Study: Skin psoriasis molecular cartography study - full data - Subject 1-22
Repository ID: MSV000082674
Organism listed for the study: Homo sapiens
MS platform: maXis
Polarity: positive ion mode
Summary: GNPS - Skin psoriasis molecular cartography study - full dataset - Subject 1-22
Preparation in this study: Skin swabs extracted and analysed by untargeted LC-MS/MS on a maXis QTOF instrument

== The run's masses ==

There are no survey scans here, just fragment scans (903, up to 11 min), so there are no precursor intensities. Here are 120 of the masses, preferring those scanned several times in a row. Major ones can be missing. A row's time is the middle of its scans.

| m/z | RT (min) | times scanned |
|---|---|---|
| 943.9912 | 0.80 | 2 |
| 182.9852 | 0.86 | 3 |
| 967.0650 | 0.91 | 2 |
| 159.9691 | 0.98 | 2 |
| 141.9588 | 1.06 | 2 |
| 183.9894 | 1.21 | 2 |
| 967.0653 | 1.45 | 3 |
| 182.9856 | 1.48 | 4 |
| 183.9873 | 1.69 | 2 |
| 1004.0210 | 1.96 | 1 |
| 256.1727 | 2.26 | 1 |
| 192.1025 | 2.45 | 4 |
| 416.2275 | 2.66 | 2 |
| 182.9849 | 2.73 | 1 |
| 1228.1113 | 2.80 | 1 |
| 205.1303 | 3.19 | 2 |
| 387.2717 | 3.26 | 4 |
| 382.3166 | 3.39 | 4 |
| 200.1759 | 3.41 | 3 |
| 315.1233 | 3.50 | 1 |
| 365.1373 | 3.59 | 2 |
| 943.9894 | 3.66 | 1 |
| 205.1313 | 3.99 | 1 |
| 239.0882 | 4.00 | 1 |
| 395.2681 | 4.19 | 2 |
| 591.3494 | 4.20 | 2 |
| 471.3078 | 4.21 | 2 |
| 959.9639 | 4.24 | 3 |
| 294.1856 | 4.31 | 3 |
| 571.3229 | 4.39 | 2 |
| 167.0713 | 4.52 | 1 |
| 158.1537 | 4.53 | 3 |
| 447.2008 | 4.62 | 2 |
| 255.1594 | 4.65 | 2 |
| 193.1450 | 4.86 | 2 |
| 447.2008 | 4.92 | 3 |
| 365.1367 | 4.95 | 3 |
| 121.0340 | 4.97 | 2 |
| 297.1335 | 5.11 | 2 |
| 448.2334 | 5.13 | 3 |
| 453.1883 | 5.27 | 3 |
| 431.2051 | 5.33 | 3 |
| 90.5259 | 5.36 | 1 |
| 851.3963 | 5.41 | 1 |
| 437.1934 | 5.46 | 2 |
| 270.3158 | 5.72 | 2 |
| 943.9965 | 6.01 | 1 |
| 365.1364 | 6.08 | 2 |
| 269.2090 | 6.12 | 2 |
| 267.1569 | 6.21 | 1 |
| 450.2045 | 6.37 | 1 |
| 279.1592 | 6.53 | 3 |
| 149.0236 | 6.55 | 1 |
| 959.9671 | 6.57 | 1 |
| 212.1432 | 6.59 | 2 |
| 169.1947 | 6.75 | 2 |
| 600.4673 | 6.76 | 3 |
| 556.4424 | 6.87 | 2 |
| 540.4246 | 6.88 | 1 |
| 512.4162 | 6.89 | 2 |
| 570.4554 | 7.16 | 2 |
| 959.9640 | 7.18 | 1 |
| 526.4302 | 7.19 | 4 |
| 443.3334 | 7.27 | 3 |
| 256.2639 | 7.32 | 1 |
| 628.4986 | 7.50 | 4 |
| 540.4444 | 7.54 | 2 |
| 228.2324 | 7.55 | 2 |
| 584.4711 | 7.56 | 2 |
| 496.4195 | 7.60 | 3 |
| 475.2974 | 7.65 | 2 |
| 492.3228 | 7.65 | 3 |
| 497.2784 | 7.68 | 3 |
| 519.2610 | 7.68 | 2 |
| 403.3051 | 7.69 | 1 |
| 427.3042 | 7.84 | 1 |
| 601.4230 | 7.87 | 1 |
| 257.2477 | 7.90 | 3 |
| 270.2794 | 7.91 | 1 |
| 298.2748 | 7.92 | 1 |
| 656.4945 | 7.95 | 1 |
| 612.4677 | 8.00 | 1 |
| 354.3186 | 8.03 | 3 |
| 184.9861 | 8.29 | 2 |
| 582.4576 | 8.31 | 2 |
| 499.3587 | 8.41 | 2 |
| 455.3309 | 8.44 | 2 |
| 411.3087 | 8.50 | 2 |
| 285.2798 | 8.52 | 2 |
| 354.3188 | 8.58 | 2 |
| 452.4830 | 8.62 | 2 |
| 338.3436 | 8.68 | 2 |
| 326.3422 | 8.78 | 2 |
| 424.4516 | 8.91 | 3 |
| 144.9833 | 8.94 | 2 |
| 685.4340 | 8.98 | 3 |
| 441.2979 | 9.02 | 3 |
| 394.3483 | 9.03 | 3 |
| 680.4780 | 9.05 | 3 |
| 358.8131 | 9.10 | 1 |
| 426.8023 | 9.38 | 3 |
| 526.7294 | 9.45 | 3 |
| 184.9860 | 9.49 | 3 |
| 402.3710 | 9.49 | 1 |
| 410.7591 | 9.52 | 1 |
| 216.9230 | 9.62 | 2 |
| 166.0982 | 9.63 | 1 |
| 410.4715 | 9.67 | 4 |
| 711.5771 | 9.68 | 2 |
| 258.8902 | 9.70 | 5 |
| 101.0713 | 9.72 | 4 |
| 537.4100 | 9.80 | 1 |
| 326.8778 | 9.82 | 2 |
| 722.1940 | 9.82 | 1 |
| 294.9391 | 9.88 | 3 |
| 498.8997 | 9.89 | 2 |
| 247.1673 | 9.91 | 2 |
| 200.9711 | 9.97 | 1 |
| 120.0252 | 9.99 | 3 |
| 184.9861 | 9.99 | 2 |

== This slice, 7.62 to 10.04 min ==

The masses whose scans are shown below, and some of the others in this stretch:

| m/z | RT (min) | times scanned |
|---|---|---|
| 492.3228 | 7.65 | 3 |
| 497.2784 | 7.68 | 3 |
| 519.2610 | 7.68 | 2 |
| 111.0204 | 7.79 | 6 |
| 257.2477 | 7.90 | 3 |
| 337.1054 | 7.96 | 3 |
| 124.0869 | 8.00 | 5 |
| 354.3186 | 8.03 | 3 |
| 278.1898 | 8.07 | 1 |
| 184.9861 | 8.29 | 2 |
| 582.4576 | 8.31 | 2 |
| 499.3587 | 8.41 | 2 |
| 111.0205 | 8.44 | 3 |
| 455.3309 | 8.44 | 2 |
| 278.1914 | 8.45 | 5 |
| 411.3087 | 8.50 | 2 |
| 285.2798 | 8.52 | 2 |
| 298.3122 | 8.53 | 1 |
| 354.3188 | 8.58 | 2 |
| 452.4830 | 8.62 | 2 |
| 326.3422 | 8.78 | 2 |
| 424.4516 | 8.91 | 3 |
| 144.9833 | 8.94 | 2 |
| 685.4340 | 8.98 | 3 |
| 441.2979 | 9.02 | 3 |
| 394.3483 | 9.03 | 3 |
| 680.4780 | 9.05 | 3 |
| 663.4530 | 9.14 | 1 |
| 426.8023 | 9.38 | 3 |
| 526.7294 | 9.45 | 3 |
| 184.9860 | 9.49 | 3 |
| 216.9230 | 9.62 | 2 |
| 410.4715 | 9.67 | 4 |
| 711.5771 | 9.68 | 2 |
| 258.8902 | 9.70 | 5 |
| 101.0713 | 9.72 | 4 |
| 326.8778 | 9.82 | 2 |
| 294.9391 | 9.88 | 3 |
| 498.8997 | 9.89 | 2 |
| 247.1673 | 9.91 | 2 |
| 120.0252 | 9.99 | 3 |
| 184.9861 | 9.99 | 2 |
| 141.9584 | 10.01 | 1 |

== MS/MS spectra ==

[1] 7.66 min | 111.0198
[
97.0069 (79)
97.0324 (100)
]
Best ion formula, uncertain: C2H8O3P+. A better scan would help confirm this. Much of the strong signal is not assigned to this ion.

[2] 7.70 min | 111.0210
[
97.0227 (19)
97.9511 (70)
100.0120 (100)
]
Best ion formula, uncertain: C2H8O3P+. A better scan would help confirm this. Much of the strong signal is not assigned to this ion.

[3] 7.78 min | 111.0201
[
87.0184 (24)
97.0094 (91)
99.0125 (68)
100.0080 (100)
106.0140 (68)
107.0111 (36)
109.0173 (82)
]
Best ion formula, uncertain: C2H8O3P+. A better scan would help confirm this. Much of the strong signal is not assigned to this ion.

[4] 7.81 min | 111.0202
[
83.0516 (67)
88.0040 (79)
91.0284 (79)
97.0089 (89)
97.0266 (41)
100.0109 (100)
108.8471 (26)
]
Best ion formula, uncertain: C2H8O3P+. Much of the strong signal is not assigned to this ion.

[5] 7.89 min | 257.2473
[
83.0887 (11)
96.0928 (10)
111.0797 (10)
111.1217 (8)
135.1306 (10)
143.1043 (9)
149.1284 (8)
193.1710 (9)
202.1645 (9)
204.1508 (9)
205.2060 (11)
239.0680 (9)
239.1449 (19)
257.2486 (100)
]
Ion formula C16H33O2+; adduct and structure open. A better scan would help confirm this.

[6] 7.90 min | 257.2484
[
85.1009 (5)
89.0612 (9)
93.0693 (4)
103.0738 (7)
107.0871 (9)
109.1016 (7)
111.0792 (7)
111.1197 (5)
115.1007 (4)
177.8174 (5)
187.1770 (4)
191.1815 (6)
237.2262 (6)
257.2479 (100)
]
Best ion formula, uncertain: C16H33O2+.

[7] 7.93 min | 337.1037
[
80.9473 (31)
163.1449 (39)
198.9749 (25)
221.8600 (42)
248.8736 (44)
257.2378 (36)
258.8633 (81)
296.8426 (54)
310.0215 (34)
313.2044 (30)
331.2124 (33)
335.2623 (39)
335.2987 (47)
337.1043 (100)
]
Best ion formula, uncertain: C18H18NaO5+. This ion alone may not settle the call. Much of the strong signal is not assigned to this ion.

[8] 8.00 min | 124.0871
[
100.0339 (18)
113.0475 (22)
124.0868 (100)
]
Ion formula C6H10N3+; adduct and structure open. A better scan would help confirm this.

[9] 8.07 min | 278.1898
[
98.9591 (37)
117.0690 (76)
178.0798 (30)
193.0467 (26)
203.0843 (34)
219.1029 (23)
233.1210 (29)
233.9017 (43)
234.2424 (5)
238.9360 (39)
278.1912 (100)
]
Best ion formula, uncertain: C20H24N+.

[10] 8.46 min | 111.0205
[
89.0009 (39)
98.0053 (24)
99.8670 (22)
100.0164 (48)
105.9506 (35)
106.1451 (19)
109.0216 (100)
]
Best ion formula, uncertain: C2H8O3P+. A better scan would help confirm this. Much of the strong signal is not assigned to this ion.

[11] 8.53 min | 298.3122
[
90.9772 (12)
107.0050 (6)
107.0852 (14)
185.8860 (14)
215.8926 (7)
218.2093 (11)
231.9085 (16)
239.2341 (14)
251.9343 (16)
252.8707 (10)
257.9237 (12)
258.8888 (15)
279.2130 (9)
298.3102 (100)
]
Best ion formula, uncertain: C19H40NO+. A better scan would help confirm this.

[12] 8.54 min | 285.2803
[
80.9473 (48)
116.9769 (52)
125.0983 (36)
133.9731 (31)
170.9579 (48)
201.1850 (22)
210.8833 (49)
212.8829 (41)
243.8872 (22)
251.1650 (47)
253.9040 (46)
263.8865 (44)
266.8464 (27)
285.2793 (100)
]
Best ion formula, uncertain: C18H37O2+. A better scan would help confirm this. Much of the strong signal is not assigned to this ion.

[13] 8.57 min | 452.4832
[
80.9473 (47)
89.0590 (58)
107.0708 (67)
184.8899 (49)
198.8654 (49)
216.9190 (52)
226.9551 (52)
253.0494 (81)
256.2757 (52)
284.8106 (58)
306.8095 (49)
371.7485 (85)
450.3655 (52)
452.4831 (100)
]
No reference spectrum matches. No confident formula.

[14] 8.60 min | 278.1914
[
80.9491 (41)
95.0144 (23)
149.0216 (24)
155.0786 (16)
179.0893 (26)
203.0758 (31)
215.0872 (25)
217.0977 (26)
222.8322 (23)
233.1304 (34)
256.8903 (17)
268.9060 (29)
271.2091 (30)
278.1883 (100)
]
Best ion formula, uncertain: C20H24N+. A better scan would help confirm this. Much of the strong signal is not assigned to this ion.

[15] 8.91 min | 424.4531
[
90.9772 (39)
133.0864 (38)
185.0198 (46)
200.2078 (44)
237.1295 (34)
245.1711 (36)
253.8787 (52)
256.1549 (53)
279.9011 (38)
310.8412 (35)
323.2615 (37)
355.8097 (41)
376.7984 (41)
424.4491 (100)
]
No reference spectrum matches. No confident formula.

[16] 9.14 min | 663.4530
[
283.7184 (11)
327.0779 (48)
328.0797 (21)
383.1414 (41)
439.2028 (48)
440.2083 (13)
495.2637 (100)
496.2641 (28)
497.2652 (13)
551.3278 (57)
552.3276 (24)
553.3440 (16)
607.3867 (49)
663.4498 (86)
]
Ion formula C42H64O4P+; adduct and structure open. Likely class: Organic phosphoric acids and derivatives.
Peaks:
- 383.1414: C22H24O4P+
- 439.2028: C26H32O4P+
- 495.2637: C30H40O4P+
- 551.3278: C34H48O4P+
- 553.3440: C34H50O4P+
- 607.3867: C38H56O4P+ (C4H8 lost)

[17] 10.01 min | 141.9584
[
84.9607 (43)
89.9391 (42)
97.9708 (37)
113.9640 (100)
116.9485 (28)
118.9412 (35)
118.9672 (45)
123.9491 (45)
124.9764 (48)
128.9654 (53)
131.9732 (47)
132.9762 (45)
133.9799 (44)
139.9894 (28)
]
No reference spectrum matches. No confident formula. Neutral losses: CO to 113.9640.

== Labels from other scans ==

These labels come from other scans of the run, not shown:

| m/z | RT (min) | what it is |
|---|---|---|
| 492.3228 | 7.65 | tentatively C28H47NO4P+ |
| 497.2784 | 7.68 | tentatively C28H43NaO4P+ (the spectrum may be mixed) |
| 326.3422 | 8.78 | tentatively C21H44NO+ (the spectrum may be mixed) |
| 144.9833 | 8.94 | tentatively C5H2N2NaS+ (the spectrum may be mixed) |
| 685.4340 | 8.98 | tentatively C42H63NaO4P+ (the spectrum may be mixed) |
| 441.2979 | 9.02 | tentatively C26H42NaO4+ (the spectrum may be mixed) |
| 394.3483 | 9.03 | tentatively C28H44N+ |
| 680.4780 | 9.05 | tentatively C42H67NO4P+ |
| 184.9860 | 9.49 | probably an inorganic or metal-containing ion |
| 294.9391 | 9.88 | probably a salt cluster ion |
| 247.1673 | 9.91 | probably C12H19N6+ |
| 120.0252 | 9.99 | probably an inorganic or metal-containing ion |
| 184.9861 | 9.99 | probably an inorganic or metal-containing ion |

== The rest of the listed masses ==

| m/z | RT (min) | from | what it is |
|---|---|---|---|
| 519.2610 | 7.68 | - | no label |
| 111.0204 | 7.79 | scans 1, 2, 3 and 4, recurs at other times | tentatively C2H8O3P+ (the spectrum may be mixed) (perhaps background, or a peak's tail) |
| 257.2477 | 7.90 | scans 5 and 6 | probably C16H33O2+ |
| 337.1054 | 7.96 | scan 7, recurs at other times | tentatively C18H18NaO5+ (the spectrum may be mixed) (perhaps background, or a peak's tail) |
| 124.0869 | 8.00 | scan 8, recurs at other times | probably C6H10N3+ (perhaps background, or a peak's tail) |
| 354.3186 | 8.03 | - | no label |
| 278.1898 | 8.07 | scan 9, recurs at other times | tentatively C20H24N+ (perhaps background, or a peak's tail) |
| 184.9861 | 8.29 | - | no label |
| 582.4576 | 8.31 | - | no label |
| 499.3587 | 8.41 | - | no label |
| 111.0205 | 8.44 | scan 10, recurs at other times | tentatively C2H8O3P+ (the spectrum may be mixed) (perhaps background, or a peak's tail) |
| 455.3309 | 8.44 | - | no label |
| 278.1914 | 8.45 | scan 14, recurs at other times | tentatively C20H24N+ (the spectrum may be mixed) (perhaps background, or a peak's tail) |
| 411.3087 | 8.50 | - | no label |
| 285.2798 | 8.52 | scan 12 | tentatively C18H37O2+ (the spectrum may be mixed) |
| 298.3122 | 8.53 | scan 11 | tentatively C19H40NO+ |
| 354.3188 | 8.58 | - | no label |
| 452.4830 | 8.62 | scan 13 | no label |
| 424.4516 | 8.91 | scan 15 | no label |
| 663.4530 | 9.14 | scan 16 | C42H64O4P+ |
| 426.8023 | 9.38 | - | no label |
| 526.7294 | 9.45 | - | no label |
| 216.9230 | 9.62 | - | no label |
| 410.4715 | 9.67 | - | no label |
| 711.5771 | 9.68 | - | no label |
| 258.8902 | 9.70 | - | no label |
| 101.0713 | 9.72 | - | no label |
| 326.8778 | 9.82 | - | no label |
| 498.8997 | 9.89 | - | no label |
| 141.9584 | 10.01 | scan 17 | no label |